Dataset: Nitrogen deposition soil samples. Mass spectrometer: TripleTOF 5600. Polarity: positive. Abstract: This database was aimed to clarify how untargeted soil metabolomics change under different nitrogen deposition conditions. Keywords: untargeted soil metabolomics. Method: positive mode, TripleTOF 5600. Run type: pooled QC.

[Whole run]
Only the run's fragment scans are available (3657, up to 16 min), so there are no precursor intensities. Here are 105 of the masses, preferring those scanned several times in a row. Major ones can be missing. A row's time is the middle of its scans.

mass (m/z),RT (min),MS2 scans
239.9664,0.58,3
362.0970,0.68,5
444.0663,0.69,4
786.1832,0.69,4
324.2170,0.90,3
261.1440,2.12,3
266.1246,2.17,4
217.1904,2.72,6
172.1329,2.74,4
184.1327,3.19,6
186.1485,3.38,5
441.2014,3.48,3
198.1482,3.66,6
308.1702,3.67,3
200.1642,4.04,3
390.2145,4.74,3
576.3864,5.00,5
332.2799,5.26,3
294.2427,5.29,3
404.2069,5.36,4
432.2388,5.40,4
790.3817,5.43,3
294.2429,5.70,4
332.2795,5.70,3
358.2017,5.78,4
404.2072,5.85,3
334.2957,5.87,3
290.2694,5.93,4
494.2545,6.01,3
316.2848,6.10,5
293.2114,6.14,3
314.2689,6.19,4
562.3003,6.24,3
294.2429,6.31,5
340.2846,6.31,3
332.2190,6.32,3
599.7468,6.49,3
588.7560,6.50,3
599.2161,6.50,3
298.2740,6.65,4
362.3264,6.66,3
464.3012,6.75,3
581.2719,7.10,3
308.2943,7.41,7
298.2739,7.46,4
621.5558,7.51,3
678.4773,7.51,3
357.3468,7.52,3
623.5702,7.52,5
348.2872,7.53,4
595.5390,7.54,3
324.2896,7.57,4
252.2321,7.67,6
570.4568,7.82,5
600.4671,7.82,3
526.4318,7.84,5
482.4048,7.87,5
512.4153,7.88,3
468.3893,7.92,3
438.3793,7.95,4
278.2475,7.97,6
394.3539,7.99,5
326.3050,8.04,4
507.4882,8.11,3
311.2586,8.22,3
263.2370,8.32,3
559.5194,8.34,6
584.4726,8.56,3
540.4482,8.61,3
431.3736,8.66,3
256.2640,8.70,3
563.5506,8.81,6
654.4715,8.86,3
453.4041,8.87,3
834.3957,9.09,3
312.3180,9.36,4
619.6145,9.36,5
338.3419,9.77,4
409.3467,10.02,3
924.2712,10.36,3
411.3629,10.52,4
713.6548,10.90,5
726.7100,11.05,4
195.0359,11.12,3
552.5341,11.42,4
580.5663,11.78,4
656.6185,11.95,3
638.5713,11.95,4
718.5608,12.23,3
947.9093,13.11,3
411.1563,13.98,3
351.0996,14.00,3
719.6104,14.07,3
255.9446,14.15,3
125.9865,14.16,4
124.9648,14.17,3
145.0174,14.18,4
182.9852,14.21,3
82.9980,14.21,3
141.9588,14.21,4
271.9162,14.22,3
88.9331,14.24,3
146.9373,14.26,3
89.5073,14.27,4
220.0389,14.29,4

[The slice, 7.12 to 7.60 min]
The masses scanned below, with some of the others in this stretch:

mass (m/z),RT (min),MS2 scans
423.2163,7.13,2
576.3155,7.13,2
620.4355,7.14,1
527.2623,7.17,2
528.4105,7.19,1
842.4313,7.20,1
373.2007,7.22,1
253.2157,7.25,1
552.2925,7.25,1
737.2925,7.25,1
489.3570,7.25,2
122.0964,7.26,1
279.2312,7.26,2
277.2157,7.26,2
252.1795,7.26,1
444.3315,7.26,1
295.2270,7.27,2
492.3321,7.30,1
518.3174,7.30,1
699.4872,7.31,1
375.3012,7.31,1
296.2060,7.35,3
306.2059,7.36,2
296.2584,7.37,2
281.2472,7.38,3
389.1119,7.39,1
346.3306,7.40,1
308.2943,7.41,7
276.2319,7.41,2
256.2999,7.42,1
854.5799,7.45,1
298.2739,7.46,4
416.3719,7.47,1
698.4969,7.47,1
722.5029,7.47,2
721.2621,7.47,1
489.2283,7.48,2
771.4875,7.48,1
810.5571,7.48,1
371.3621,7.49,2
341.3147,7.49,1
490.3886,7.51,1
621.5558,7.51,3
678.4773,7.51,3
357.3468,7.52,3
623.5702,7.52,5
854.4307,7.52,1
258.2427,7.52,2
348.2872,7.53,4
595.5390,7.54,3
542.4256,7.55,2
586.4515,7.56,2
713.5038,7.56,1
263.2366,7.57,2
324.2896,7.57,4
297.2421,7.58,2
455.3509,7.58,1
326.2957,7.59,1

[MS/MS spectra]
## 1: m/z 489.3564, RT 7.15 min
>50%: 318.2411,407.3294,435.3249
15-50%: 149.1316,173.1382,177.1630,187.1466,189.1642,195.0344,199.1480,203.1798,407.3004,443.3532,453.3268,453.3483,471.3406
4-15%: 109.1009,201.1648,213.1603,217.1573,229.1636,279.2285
The ion is C30H49O5+. (p = 1.00).
Candidates for C30H48O5 [M+H]+, with the chance of each:
  euscaphic acid, CC1CCC2(C(=O)O)CCC3(C)C(=CCC4C5(C)CC(O)C(O)C(C)(C)C5CCC43C)C2C1(C)O (0.10)
  Camelliagenin B, CC1(C)CC(O)C2(CO)C(O)CC3(C)C(=CCC4C5(C)CCC(O)C(C)(C=O)C5CCC43C)C2C1 (0.04)
  CC1(C)CC(C(=O)O)C2C(O)CC3(C)C(=CCC4C5(C)CCC(O)C(C)(CO)C5CCC43C)C2C1 (0.03)
  none of these (0.83)
Fragment ions:
  443.3532 C29H47O3+ (CH2O2 lost)
  435.3249 C30H43O2+ (3 H2O lost)
  407.3294 C29H43O+
  217.1573 C15H21O+
  203.1798 C15H23+
  201.1648 C15H21+
  199.1480 C15H19+
  189.1642 C14H21+
  177.1630 C13H21+
  149.1316 C11H17+
  109.1009 C8H13+

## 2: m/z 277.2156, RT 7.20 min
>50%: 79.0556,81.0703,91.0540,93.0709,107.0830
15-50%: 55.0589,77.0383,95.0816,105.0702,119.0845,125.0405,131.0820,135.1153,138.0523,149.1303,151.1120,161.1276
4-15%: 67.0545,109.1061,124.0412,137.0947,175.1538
The ion is C18H29O2+. A better scan would help confirm this.

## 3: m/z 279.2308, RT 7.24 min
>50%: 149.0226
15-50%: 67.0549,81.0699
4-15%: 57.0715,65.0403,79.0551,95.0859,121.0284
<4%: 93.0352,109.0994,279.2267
The ion is C18H31O2+. Much of the strong signal is not assigned to this ion.

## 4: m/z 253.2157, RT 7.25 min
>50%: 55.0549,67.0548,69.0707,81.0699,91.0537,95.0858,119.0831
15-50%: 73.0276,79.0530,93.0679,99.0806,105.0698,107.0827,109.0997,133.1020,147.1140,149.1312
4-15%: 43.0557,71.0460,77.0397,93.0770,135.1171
Likely formula C16H28O2 ([M+H]+, ion C16H29O2+). A better scan would help confirm this. (p = 0.71).
Fragment ions:
  135.1171 C10H15+
  133.1020 C10H13+
  105.0698 C8H9+
  99.0806 C6H11O+
  95.0858 C7H11+
  91.0537 C7H7+
  81.0699 C6H9+
  77.0397 C6H5+
  73.0276 C3H5O2+
  69.0707 C5H9+
  67.0548 C5H7+
  55.0549 C4H7+

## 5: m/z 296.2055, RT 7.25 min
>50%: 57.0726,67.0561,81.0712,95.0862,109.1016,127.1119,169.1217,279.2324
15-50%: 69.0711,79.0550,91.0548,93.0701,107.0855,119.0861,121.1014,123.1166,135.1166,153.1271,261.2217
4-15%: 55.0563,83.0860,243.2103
By mass alone: 135.1166 C10H15+, 123.1166 C9H15+, 121.1014 C9H13+, 119.0861 C9H11+, 109.1016 C8H13+, 107.0855 C8H11+, 95.0862 C7H11+, 93.0701 C7H9+, 91.0548 C7H7+, 83.0860 C6H11+, 79.0550 C6H7+, 69.0711 C5H9+.

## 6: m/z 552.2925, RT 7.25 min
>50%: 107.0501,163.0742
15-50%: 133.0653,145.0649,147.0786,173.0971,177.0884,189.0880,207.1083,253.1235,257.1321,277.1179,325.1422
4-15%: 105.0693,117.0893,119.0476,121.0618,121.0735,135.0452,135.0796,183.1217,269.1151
Ion formula probably C32H42NO7+. (p = 0.80).
Fragment ions:
  325.1422 C20H21O4+
  257.1321 C20H17+
  253.1235 C17H17O2+
  173.0971 C12H13O+
  145.0649 C10H9O+
  135.0796 C9H11O+
  135.0452 C8H7O2+
  133.0653 C9H9O+
  107.0501 C7H7O+
  105.0693 C8H9+

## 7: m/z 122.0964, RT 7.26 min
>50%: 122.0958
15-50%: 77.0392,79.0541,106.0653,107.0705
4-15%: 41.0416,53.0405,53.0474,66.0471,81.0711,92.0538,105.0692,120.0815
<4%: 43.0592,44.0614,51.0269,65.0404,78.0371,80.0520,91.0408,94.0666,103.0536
The ion is C8H12N+. (p = 0.98). Class: Pyridines and derivatives. A better scan would help confirm this.
Fragment ions:
  122.0958 C8H12N+ precursor
  106.0653 C7H8N+ (CH4 lost)
  105.0692 C8H9+ (NH3 lost)
  79.0541 C6H7+ (C2H5N lost)
  77.0392 C6H5+ (C2H7N lost)

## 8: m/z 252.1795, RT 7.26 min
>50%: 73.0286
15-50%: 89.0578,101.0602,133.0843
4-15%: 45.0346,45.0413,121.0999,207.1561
Tentatively 2-[2-(2-butoxyethoxy)ethoxy]ethyl formate, CCCCOCCOCCOCCOC=O or a related isomer (C11H22O5, [M+NH4]+). (p = 0.52). Class: Carboxylic acids and derivatives.
Candidates for C11H22O5 [M+NH4]+, with the chance of each:
  2-[2-(2-butoxyethoxy)ethoxy]ethyl formate, CCCCOCCOCCOCCOC=O (0.40)
  none of these (0.60)
Fragment ions:
  101.0602 C5H9O2+
  73.0286 C3H5O2+
  45.0346 C2H5O+

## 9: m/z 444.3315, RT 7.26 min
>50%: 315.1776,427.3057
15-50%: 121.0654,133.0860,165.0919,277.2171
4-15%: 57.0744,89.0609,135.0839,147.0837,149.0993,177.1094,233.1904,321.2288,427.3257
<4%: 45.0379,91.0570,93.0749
The ion is C24H46NO6+. (p = 0.98). Class: Benzene and substituted derivatives. A better scan would help confirm this.
Fragment ions:
  427.3057 C24H43O6+ (NH3 lost)
  321.2288 C16H33O6+
  233.1904 C16H25O+
  165.0919 C10H13O2+
  121.0654 C8H9O+

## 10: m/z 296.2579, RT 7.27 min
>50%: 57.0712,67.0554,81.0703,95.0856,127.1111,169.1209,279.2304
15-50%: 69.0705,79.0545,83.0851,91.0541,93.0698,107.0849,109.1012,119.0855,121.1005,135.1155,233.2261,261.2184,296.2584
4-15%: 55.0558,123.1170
The ion is C18H34NO2+. (p = 0.99).
Fragment ions:
  296.2584 C18H34NO2+ precursor
  279.2304 C18H31O2+ (NH3 lost)
  233.2261 C17H29+ (CH5NO2 lost)
  127.1111 C8H15O+
  123.1170 C9H15+
  121.1005 C9H13+
  119.0855 C9H11+
  109.1012 C8H13+
  107.0849 C8H11+
  95.0856 C7H11+
  93.0698 C7H9+
  91.0541 C7H7+
  83.0851 C6H11+
  81.0703 C6H9+
  79.0545 C6H7+
  69.0705 C5H9+
  67.0554 C5H7+

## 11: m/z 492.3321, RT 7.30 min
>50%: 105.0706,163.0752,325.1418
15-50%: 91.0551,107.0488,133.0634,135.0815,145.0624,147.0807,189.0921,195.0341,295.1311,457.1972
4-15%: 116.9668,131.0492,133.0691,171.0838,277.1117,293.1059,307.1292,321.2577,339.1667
By mass alone: 135.0815 C9H11O+, 105.0706 C8H9+, 91.0551 C7H7+.

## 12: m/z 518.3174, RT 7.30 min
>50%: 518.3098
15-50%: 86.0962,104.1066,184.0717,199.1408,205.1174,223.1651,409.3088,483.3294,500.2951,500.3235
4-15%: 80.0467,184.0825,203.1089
By mass alone: 104.1066 C5H14NO+, 86.0962 C5H12N+.

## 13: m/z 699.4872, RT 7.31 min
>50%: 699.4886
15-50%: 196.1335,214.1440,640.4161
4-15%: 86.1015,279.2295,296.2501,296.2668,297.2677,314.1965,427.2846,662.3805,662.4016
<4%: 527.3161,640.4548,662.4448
Likely formula C36H63N3O9 ([M+NH4]+, ion C36H67N4O9+). (p = 0.82). Class: Peptidomimetics.
Fragment ions:
  699.4886 C36H67N4O9+ precursor
  640.4548 C34H62N3O8+ (C2H5NO lost)
  640.4161 C33H58N3O9+ (C3H9N lost)
  314.1965 C16H28NO5+
  296.2501 C22H32+•
  279.2295 C13H31N2O4+
  214.1440 C11H20NO3+
  196.1335 C11H18NO2+

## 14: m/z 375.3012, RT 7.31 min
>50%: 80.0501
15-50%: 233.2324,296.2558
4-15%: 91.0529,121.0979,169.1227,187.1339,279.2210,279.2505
Likely formula C23H38N2O2 ([M+H]+, ion C23H39N2O2+). A better scan would help confirm this. (p = 0.74).
Fragment ions:
  169.1227 C10H17O2+
  121.0979 C4H13N2O2+
  80.0501 C5H6N+

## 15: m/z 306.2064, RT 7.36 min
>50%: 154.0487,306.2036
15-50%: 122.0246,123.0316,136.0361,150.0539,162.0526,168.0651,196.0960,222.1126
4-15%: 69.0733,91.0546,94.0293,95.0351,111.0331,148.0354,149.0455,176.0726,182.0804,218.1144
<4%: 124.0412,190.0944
By mass alone: 94.0293 C5H4NO+, 91.0546 C7H7+.

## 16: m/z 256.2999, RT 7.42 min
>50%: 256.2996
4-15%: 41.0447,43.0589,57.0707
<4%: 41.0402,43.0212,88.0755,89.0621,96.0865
The ion is C17H38N+.

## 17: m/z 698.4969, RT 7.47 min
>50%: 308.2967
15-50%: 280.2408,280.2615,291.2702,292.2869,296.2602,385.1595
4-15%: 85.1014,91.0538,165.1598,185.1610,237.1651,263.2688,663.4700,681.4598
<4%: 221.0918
By mass alone: 91.0538 C7H7+, 85.1014 C6H13+.

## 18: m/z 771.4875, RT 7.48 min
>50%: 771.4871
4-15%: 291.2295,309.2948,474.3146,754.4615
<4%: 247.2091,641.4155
Ion formula probably C39H72NaO13+. Another ion of the same compound would help confirm this.

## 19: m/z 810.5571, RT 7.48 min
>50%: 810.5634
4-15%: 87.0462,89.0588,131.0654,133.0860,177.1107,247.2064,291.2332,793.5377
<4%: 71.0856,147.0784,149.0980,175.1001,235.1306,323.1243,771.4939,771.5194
Ion formula probably C41H80NO14+. A better scan would help confirm this.

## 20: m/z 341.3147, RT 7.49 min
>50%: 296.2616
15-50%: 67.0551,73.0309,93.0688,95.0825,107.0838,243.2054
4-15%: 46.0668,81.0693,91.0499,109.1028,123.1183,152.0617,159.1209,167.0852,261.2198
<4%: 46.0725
Ion formula probably C20H41N2O2+. A better scan would help confirm this.

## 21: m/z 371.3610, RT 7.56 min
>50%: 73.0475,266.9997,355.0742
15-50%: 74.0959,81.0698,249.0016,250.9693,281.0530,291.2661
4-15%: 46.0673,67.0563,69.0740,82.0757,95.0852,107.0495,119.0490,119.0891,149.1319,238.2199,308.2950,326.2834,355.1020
Reads as siloxane background ion. (p = 0.95)

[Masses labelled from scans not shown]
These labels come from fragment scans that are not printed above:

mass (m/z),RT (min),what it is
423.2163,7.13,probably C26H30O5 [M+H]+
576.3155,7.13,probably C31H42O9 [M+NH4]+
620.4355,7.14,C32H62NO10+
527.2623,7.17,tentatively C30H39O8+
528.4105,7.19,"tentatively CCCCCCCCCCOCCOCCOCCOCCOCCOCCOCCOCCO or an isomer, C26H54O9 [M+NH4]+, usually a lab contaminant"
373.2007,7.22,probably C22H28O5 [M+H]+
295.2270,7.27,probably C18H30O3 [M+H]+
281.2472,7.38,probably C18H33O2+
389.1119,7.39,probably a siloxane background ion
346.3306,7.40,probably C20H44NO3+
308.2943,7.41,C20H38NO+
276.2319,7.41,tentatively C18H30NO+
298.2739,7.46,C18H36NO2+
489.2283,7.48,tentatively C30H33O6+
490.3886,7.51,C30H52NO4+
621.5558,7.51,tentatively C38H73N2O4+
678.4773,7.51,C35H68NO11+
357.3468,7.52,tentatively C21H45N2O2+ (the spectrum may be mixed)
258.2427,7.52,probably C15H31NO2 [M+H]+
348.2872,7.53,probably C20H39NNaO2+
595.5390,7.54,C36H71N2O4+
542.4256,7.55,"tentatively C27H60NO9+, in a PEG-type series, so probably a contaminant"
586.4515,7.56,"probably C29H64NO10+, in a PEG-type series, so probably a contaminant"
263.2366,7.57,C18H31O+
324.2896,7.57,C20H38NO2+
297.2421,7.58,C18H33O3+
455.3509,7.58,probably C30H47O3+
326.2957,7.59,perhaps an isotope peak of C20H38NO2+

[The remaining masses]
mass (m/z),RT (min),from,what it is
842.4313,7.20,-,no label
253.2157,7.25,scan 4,probably C16H28O2 [M+H]+
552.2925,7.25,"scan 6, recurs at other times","tentatively C32H42NO7+ (perhaps background, or a peak's tail)"
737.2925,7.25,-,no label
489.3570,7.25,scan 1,C30H49O5+
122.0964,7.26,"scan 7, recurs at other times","probably C8H12N+ (perhaps background, or a peak's tail)"
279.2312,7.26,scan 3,probably C18H31O2+ (the spectrum may be mixed)
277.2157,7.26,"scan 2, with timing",probably [M+H-H2O]+ of the molecule that gives 295.2270 (C18H30O3)
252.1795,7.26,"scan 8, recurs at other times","tentatively 2-[2-(2-butoxyethoxy)ethoxy]ethyl formate or an isomer, C11H22O5 [M+NH4]+, usually a lab contaminant (perhaps background, or a peak's tail)"
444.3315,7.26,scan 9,probably C24H46NO6+
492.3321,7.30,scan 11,no label
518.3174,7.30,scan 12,no label
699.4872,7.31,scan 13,probably C36H63N3O9 [M+NH4]+
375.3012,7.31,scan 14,probably C23H38N2O2 [M+H]+
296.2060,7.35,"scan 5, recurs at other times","no label (perhaps background, or a peak's tail)"
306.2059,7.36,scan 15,no label
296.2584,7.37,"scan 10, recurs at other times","C18H34NO2+ (perhaps background, or a peak's tail)"
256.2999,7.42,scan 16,probably C17H38N+
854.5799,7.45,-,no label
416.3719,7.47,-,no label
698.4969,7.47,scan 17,no label
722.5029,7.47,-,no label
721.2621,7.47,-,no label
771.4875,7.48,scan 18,tentatively C39H72NaO13+
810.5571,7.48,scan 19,tentatively C41H80NO14+
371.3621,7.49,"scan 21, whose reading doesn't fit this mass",no label
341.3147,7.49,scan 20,tentatively C20H41N2O2+
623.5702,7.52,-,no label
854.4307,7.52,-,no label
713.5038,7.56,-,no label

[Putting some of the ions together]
- At 7.27 min, 2 masses probably come from one molecule, C18H30O3: 295.2270 [M+H]+ and 277.2157 [M+H-H2O]+.